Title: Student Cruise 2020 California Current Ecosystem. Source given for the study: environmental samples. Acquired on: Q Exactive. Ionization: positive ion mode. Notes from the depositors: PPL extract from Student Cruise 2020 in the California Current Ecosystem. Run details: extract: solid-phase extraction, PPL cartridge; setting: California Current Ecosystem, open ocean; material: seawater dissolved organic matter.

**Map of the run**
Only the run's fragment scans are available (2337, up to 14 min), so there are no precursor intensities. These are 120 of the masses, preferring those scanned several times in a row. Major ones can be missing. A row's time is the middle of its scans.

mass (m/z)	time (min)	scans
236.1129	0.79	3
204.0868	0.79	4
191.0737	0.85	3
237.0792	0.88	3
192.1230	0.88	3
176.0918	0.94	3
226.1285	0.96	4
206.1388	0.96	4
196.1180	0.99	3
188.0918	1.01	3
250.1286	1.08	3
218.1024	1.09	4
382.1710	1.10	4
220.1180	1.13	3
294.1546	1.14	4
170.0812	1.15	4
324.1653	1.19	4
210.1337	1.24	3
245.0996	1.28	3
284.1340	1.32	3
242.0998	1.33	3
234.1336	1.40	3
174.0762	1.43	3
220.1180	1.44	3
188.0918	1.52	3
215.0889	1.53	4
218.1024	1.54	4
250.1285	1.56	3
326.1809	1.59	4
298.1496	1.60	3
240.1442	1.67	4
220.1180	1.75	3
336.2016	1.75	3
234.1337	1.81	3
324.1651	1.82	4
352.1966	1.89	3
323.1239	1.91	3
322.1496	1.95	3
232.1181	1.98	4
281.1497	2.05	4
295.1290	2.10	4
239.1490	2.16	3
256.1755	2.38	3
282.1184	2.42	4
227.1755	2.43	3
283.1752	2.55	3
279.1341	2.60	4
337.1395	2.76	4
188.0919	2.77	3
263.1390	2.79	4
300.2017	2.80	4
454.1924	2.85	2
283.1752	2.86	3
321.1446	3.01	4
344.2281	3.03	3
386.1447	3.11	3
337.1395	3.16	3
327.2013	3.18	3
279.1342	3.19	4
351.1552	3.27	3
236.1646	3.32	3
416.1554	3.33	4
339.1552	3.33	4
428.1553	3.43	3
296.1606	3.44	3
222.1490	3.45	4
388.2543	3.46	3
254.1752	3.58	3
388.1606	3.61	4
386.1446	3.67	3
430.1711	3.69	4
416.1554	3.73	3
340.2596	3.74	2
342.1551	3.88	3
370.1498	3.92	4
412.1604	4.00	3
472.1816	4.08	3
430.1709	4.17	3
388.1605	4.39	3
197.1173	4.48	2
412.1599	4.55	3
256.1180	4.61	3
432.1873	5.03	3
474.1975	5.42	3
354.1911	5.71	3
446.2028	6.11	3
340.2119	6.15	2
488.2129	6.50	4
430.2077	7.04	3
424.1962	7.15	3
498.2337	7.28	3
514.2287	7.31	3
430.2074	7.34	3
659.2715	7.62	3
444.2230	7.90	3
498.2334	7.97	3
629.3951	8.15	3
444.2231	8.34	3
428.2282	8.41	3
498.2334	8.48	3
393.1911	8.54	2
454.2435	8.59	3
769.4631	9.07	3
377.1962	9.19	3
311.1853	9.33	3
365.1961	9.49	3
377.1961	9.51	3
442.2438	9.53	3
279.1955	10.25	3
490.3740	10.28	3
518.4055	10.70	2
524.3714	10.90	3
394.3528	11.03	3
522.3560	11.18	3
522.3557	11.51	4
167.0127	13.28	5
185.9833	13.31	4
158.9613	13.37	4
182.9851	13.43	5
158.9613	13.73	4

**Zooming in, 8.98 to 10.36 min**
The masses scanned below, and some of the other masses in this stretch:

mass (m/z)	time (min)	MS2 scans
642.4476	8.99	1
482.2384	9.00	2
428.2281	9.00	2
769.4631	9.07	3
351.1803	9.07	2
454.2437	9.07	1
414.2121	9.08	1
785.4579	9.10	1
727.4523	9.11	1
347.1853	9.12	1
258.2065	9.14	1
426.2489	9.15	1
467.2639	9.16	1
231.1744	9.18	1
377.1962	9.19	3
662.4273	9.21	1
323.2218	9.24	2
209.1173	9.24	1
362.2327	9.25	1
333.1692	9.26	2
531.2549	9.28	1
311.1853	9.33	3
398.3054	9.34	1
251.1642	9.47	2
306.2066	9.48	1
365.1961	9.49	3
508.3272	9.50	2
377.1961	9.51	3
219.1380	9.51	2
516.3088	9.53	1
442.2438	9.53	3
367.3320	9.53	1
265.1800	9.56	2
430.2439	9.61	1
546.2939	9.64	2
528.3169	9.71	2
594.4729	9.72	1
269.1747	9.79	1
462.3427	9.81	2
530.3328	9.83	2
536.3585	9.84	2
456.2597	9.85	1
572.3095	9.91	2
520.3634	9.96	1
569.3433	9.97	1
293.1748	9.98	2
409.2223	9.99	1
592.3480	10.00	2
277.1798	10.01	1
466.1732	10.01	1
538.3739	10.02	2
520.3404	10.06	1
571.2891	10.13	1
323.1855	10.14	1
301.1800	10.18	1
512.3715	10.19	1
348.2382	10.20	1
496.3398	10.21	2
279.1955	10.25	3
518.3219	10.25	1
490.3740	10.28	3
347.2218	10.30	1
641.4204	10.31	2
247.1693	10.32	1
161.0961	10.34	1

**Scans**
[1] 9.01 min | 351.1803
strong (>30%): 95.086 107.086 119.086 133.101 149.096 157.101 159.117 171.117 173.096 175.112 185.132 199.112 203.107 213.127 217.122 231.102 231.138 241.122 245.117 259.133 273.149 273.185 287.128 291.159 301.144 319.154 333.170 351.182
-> C19H27O6+; most likely C19H26O6 as [M+H]+. No structure assigned.
Peak formulas, by exact mass:
- 95.086 = C7H11+
- 107.086 = C8H11+
- 119.086 = C9H11+
- 133.101 = C10H13+
- 149.096 = C10H13O+
- 157.101 = C12H13+
- 159.117 = C12H15+
- 171.117 = C13H15+
- 173.096 = C12H13O+
- 175.112 = C12H15O+
- 185.132 = C14H17+
- 199.112 = C14H15O+
- 203.107 = C13H15O2+
- 213.127 = C15H17O+
- 217.122 = C14H17O2+
- 231.102 = C14H15O3+
- 241.122 = C16H17O2+
- 245.117 = C15H17O3+
- 259.133 = C16H19O3+
- 273.149 = C17H21O3+
- 273.185 = C18H25O2+
- 287.128 = C17H19O4+
- 301.144 = C18H21O4+
- 319.154 = C18H23O5+
- 351.182 = C19H27O6+ (precursor)

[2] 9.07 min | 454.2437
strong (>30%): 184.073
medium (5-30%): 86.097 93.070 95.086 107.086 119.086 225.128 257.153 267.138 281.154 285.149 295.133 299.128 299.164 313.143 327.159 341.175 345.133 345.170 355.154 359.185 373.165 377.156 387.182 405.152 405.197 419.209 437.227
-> Small ions: 119.086 C9H11+, 107.086 C8H11+, 95.086 C7H11+, 93.070 C7H9+, 86.097 C5H12N+. No confident formula. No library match.

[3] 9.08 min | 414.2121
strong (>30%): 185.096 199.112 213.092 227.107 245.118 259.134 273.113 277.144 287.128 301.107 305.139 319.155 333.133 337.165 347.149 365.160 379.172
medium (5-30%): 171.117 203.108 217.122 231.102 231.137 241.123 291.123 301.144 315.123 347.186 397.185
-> C20H32NO8+; most likely C20H28O8 as [M+NH4]+. No structure assigned.
Peak formulas, by exact mass:
- 171.117 = C13H15+
- 185.096 = C13H13O+
- 199.112 = C14H15O+
- 203.108 = C13H15O2+
- 213.092 = C14H13O2+
- 227.107 = C15H15O2+
- 277.144 = C16H21O4+
- 287.128 = C17H19O4+
- 301.107 = C17H17O5+
- 301.144 = C18H21O4+
- 305.139 = C17H21O5+
- 315.123 = C18H19O5+
- 319.155 = C18H23O5+
- 337.165 = C18H25O6+
- 347.149 = C19H23O6+

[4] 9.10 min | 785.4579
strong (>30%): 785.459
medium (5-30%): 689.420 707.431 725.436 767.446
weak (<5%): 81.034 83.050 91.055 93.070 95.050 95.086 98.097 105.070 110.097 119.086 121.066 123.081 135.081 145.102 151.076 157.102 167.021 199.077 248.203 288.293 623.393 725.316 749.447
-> Small ions: 145.102 C11H13+, 135.081 C9H11O+, 123.081 C8H11O+, 119.086 C9H11+, 110.097 C7H12N+, 105.070 C8H9+, 98.097 C6H12N+, 95.086 C7H11+, 93.070 C7H9+, 91.055 C7H7+, 83.050 C5H7O+. No confident formula. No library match.

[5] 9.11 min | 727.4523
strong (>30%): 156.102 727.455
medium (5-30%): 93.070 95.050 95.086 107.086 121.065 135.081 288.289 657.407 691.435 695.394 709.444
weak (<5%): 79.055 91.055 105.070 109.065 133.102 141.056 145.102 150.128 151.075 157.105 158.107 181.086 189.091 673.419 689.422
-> Precursor loses H2O to 709.444. Small ions: 156.102 C8H14NO2+, 135.081 C9H11O+, 121.065 C8H9O+, 109.065 C7H9O+, 107.086 C8H11+, 95.050 C6H7O+, 93.070 C7H9+. Formula candidates: C41H63N2O9+ 0.44. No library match.

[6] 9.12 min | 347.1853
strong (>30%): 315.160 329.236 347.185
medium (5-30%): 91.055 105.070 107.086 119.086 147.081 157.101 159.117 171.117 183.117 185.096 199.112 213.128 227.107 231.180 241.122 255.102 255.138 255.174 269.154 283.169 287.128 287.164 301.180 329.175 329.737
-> The ion is C20H27O5+.
Peak formulas, by exact mass:
- 91.055 = C7H7+
- 105.070 = C8H9+
- 107.086 = C8H11+
- 119.086 = C9H11+
- 147.081 = C10H11O+
- 157.101 = C12H13+
- 159.117 = C12H15+
- 171.117 = C13H15+
- 183.117 = C14H15+
- 185.096 = C13H13O+
- 199.112 = C14H15O+
- 213.128 = C15H17O+
- 227.107 = C15H15O2+
- 241.122 = C16H17O2+
- 255.138 = C17H19O2+
- 255.174 = C18H23O+
- 269.154 = C18H21O2+
- 283.169 = C19H23O2+
- 287.128 = C17H19O4+
- 287.164 = C18H23O3+
- 301.180 = C19H25O3+
- 315.160 = C19H23O4+
- 347.185 = C20H27O5+ (precursor)

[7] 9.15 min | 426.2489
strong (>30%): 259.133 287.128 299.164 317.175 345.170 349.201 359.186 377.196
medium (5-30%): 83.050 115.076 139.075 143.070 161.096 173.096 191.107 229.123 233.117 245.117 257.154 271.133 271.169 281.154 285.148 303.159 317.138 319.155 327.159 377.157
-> C22H36NO7+; most likely C22H32O7 as [M+NH4]+. No structure assigned.

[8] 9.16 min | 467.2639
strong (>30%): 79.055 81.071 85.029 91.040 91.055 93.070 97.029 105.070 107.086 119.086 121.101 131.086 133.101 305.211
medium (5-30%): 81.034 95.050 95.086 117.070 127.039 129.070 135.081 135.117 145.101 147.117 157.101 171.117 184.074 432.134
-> Likely the lipid MGMG 16:4 (C25H40O9, [M+H-H2O]+).
Peak formulas, by exact mass:
- 79.055 = C6H7+
- 81.034 = C5H5O+
- 81.071 = C6H9+
- 85.029 = C4H5O2+
- 91.040 = C3H7O3+
- 91.055 = C7H7+
- 93.070 = C7H9+
- 95.050 = C6H7O+
- 95.086 = C7H11+
- 97.029 = C5H5O2+
- 105.070 = C8H9+
- 107.086 = C8H11+
- 117.070 = C9H9+
- 119.086 = C9H11+
- 121.101 = C9H13+
- 127.039 = C6H7O3+
- 129.070 = C10H9+
- 131.086 = C10H11+
- 133.101 = C10H13+
- 135.081 = C9H11O+
- 135.117 = C10H15+
- 145.101 = C11H13+
- 147.117 = C11H15+
- 157.101 = C12H13+
- 171.117 = C13H15+

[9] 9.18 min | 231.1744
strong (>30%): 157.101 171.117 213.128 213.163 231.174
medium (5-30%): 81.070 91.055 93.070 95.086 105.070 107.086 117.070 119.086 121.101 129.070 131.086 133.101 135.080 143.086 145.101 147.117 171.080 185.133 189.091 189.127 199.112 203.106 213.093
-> The ion is C16H23O+.
Peak formulas, by exact mass:
- 81.070 = C6H9+
- 91.055 = C7H7+
- 93.070 = C7H9+
- 95.086 = C7H11+
- 105.070 = C8H9+
- 107.086 = C8H11+
- 117.070 = C9H9+
- 119.086 = C9H11+
- 121.101 = C9H13+
- 129.070 = C10H9+
- 131.086 = C10H11+
- 133.101 = C10H13+
- 135.080 = C9H11O+
- 143.086 = C11H11+
- 145.101 = C11H13+
- 147.117 = C11H15+
- 157.101 = C12H13+
- 171.117 = C13H15+
- 185.133 = C14H17+
- 189.127 = C13H17O+
- 231.174 = C16H23O+ (precursor)

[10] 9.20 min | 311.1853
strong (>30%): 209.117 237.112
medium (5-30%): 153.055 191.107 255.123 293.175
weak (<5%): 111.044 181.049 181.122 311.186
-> C17H27O5+; most likely C17H26O5 as [M+H]+. No structure assigned.
Peak formulas, by exact mass:
- 111.044 = C6H7O2+
- 153.055 = C8H9O3+
- 181.049 = C9H9O4+
- 191.107 = C12H15O2+
- 209.117 = C12H17O3+
- 237.112 = C13H17O4+
- 311.186 = C17H27O5+ (precursor)

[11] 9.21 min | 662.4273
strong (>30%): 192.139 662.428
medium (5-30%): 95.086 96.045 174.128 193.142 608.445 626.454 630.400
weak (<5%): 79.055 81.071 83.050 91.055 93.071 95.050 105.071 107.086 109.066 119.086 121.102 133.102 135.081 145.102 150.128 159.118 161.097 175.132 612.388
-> The ion is C37H60NO9+. A better scan would help confirm this.
Peak formulas, by exact mass:
- 79.055 = C6H7+
- 81.071 = C6H9+
- 83.050 = C5H7O+
- 91.055 = C7H7+
- 93.071 = C7H9+
- 95.050 = C6H7O+
- 95.086 = C7H11+
- 96.045 = C5H6NO+
- 105.071 = C8H9+
- 107.086 = C8H11+
- 109.066 = C7H9O+
- 119.086 = C9H11+
- 121.102 = C9H13+
- 133.102 = C10H13+
- 135.081 = C9H11O+
- 145.102 = C11H13+
- 150.128 = C10H16N+
- 159.118 = C12H15+
- 161.097 = C11H13O+
- 174.128 = C12H16N+
- 192.139 = C12H18NO+
- 662.428 = C37H60NO9+ (precursor)

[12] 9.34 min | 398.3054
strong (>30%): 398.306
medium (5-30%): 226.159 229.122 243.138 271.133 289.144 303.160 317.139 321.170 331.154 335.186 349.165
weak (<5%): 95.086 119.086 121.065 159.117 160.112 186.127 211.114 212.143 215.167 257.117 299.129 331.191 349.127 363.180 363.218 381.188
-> Small ions: 159.117 C12H15+, 121.065 C8H9O+, 119.086 C9H11+, 95.086 C7H11+. No confident formula. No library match.

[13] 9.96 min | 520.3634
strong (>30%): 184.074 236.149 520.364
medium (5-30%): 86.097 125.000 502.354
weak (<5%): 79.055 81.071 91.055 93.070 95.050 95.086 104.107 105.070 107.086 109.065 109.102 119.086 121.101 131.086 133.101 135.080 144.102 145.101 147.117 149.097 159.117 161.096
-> Level 3: LDGTS 20:5 | C30H49NO6 | [M+H]+. The chain is known only by its carbons and double bonds.
Peak formulas, by exact mass:
- 93.070 = C7H9+
- 95.086 = C7H11+
- 105.070 = C8H9+
- 107.086 = C8H11+
- 119.086 = C9H11+
- 121.101 = C9H13+
- 131.086 = C10H11+
- 133.101 = C10H13+
- 135.080 = C9H11O+
- 144.102 = C7H14NO2+
- 236.149 = C10H22NO5+
- 502.354 = C30H48NO5+
- 520.364 = C30H50NO6+ (precursor)

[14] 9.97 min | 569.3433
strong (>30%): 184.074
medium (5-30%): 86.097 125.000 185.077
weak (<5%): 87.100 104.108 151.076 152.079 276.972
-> A weak lead: LPC 22:6, C30H50NO7P, [M+H]+. The selected precursor is its M+1 isotope peak.

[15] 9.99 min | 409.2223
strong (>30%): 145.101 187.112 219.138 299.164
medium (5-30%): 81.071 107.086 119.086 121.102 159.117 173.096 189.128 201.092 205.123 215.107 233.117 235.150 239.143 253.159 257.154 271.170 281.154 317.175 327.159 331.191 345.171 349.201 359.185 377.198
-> C22H33O7+; most likely C22H32O7 as [M+H]+. No structure assigned.
Peak formulas, by exact mass:
- 81.071 = C6H9+
- 107.086 = C8H11+
- 119.086 = C9H11+
- 121.102 = C9H13+
- 145.101 = C11H13+
- 159.117 = C12H15+
- 173.096 = C12H13O+
- 187.112 = C13H15O+
- 189.128 = C13H17O+
- 201.092 = C13H13O2+
- 205.123 = C13H17O2+
- 215.107 = C14H15O2+
- 219.138 = C14H19O2+
- 257.154 = C17H21O2+
- 271.170 = C18H23O2+
- 281.154 = C19H21O2+
- 299.164 = C19H23O3+
- 317.175 = C19H25O4+
- 327.159 = C20H23O4+
- 331.191 = C20H27O4+
- 345.171 = C20H25O5+
- 349.201 = C20H29O5+
- 377.198 = C21H29O6+

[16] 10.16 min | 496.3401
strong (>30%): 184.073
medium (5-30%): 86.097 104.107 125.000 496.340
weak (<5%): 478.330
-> LPC 16:0, C24H50NO7P, [M+H]+; lysophosphatidylcholine by its class-specific fragments.
Peak formulas, by exact mass:
- 86.097 = C5H12N+
- 104.107 = C5H14NO+
- 125.000 = C2H6O4P+
- 184.073 = C5H15NO4P+
- 496.340 = C24H51NO7P+ (precursor)

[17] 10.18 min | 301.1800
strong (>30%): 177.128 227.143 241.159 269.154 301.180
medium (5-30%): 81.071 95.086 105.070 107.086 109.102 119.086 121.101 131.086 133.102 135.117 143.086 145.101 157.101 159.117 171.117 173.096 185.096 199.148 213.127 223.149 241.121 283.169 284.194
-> The ion is C19H25O3+.
Peak formulas, by exact mass:
- 81.071 = C6H9+
- 95.086 = C7H11+
- 105.070 = C8H9+
- 107.086 = C8H11+
- 109.102 = C8H13+
- 119.086 = C9H11+
- 121.101 = C9H13+
- 131.086 = C10H11+
- 133.102 = C10H13+
- 135.117 = C10H15+
- 143.086 = C11H11+
- 145.101 = C11H13+
- 157.101 = C12H13+
- 159.117 = C12H15+
- 171.117 = C13H15+
- 173.096 = C12H13O+
- 177.128 = C12H17O+
- 185.096 = C13H13O+
- 199.148 = C15H19+
- 213.127 = C15H17O+
- 223.149 = C17H19+
- 227.143 = C16H19O+
- 241.159 = C17H21O+
- 269.154 = C18H21O2+
- 283.169 = C19H23O2+
- 301.180 = C19H25O3+ (precursor)

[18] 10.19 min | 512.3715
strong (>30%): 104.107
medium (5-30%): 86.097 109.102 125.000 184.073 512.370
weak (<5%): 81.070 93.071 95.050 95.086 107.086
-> The ion is C25H55NO7P+. Likely class: Glycerophospholipids.
Peak formulas, by exact mass:
- 86.097 = C5H12N+
- 104.107 = C5H14NO+
- 109.102 = C8H13+
- 125.000 = C2H6O4P+
- 184.073 = C5H15NO4P+
- 512.370 = C25H55NO7P+ (precursor)

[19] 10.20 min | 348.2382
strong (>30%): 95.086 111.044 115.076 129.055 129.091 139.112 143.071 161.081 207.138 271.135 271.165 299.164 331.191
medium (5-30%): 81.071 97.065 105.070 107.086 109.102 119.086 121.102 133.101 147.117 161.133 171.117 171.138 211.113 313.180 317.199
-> C17H34NO6+; most likely C17H30O6 as [M+NH4]+. No structure assigned.
Peak formulas, by exact mass:
- 81.071 = C6H9+
- 95.086 = C7H11+
- 97.065 = C6H9O+
- 105.070 = C8H9+
- 107.086 = C8H11+
- 109.102 = C8H13+
- 111.044 = C6H7O2+
- 115.076 = C6H11O2+
- 119.086 = C9H11+
- 121.102 = C9H13+
- 129.055 = C6H9O3+
- 129.091 = C7H13O2+
- 133.101 = C10H13+
- 139.112 = C9H15O+
- 143.071 = C7H11O3+
- 147.117 = C11H15+
- 161.081 = C7H13O4+
- 161.133 = C12H17+
- 171.117 = C13H15+
- 171.138 = C10H19O2+

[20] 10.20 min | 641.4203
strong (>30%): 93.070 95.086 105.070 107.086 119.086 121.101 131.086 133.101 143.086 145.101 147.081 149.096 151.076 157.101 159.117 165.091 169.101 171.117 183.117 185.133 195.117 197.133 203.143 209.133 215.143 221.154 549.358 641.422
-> The ion is C42H57O5+. Likely class: Prenol lipids.
Chance of each structure for C42H58O6 [M+H-H2O]+:
- Fucoxanthin, CC(=O)OC1CC(C)(C)C(=C=CC(C)=CC=CC(C)=CC=CC=C(C)C=CC=C(C)C(=O)CC23OC2(C)CC(O)CC3(C)C)C(C)(O)C1, p=0.23
- other, p=0.77
Peak formulas, by exact mass:
- 93.070 = C7H9+
- 95.086 = C7H11+
- 105.070 = C8H9+
- 107.086 = C8H11+
- 119.086 = C9H11+
- 121.101 = C9H13+
- 131.086 = C10H11+
- 133.101 = C10H13+
- 143.086 = C11H11+
- 145.101 = C11H13+
- 147.081 = C10H11O+
- 149.096 = C10H13O+
- 151.076 = C9H11O2+
- 157.101 = C12H13+
- 159.117 = C12H15+
- 165.091 = C10H13O2+
- 169.101 = C13H13+
- 171.117 = C13H15+
- 183.117 = C14H15+
- 185.133 = C14H17+
- 195.117 = C15H15+
- 197.133 = C15H17+
- 203.143 = C14H19O+
- 209.133 = C16H17+
- 215.143 = C15H19O+
- 221.154 = C14H21O2+
- 549.358 = C35H49O5+
- 641.422 = C42H57O5+ (precursor)

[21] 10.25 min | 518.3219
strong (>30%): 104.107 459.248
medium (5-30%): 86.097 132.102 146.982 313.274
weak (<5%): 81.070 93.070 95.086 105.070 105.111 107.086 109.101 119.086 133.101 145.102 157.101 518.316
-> Elutes with scan 16, and together they fit one molecule, C24H50NO7P, as [M+H]+ there and [M+Na]+ here. That would make the ion C24H50NNaO7P+.
Peak formulas, by exact mass:
- 86.097 = C5H12N+
- 104.107 = C5H14NO+
- 132.102 = C6H14NO2+
- 146.982 = C2H5NaO4P+
- 313.274 = C19H37O3+

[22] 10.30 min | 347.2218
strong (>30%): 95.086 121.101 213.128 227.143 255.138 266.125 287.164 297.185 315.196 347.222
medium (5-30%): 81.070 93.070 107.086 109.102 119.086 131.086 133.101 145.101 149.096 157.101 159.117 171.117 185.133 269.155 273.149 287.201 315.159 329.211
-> The ion is C21H31O4+.
Peak formulas, by exact mass:
- 81.070 = C6H9+
- 93.070 = C7H9+
- 95.086 = C7H11+
- 107.086 = C8H11+
- 109.102 = C8H13+
- 119.086 = C9H11+
- 121.101 = C9H13+
- 131.086 = C10H11+
- 133.101 = C10H13+
- 145.101 = C11H13+
- 149.096 = C10H13O+
- 157.101 = C12H13+
- 159.117 = C12H15+
- 171.117 = C13H15+
- 185.133 = C14H17+
- 213.128 = C15H17O+
- 227.143 = C16H19O+
- 269.155 = C18H21O2+
- 273.149 = C17H21O3+
- 287.164 = C18H23O3+
- 287.201 = C19H27O2+
- 297.185 = C20H25O2+
- 315.196 = C20H27O3+
- 329.211 = C21H29O3+
- 347.222 = C21H31O4+ (precursor)

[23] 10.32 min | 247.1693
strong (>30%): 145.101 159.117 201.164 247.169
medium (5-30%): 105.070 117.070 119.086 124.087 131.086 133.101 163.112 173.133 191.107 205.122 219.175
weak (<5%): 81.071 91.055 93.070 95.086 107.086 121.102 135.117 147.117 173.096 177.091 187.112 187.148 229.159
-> The ion is C16H23O2+.
Peak formulas, by exact mass:
- 81.071 = C6H9+
- 91.055 = C7H7+
- 93.070 = C7H9+
- 95.086 = C7H11+
- 105.070 = C8H9+
- 107.086 = C8H11+
- 117.070 = C9H9+
- 119.086 = C9H11+
- 121.102 = C9H13+
- 131.086 = C10H11+
- 133.101 = C10H13+
- 135.117 = C10H15+
- 145.101 = C11H13+
- 147.117 = C11H15+
- 159.117 = C12H15+
- 163.112 = C11H15O+
- 173.096 = C12H13O+
- 173.133 = C13H17+
- 177.091 = C11H13O2+
- 187.112 = C13H15O+
- 187.148 = C14H19+
- 191.107 = C12H15O2+
- 201.164 = C15H21+
- 205.122 = C13H17O2+
- 219.175 = C15H23O+
- 229.159 = C16H21O+
- 247.169 = C16H23O2+ (precursor)

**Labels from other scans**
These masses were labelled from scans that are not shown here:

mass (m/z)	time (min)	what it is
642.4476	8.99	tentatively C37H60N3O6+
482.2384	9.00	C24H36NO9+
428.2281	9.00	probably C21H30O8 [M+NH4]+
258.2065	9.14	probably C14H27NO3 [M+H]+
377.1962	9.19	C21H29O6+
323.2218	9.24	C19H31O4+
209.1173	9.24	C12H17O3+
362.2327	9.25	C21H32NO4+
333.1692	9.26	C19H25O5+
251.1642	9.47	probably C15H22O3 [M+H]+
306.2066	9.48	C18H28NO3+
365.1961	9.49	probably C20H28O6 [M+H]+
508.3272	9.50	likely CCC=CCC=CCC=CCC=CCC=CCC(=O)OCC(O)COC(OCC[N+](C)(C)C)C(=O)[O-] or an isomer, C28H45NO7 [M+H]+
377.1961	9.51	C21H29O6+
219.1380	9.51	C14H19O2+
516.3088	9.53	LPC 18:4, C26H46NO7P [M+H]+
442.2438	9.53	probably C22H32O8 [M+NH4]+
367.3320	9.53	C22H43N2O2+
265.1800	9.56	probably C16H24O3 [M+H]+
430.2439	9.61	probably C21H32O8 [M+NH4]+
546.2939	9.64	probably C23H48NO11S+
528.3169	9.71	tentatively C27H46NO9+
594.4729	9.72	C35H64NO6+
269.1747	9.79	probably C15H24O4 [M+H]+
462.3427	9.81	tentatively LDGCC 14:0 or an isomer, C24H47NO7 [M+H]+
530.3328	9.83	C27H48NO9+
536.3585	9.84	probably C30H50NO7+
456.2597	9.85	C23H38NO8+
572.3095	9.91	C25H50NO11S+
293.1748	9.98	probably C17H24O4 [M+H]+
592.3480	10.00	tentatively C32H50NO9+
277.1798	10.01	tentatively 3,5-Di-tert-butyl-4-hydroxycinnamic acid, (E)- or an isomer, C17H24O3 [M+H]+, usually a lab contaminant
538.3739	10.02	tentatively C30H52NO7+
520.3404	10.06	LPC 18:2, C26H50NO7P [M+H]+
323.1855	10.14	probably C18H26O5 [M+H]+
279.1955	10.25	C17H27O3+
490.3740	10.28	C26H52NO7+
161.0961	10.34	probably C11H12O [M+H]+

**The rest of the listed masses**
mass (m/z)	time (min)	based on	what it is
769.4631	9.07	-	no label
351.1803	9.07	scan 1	probably C19H26O6 [M+H]+
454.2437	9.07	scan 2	no label
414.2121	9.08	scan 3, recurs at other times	probably C20H28O8 [M+NH4]+ (perhaps background, or a peak's tail)
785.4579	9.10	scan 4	no label
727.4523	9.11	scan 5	no label
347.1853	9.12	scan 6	C20H27O5+
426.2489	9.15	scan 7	probably C22H32O7 [M+NH4]+
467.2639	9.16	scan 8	likely MGMG 16:4, C25H40O9 [M+H-H2O]+
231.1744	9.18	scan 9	C16H23O+
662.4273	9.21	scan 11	probably C37H60NO9+
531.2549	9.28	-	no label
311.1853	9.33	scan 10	probably C17H26O5 [M+H]+
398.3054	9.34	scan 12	no label
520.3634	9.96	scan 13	LDGTS 20:5, C30H49NO6 [M+H]+
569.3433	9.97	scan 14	perhaps an isotope peak of C30H51NO7P+
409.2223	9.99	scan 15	probably C22H32O7 [M+H]+
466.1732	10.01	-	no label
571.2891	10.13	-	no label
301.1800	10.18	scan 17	C19H25O3+
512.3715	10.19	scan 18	C25H55NO7P+
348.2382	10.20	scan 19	probably C17H30O6 [M+NH4]+
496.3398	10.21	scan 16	LPC 16:0, C24H50NO7P [M+H]+
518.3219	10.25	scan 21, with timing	probably [M+Na]+ of the molecule that gives 496.3398 (LPC 16:0)
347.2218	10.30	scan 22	C21H31O4+
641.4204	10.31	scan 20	C42H57O5+
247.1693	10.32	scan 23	C16H23O2+

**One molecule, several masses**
- At 10.21 min, 2 masses probably come from one molecule, LPC 16:0 (C24H50NO7P): 496.3398 [M+H]+ and 518.3219 [M+Na]+.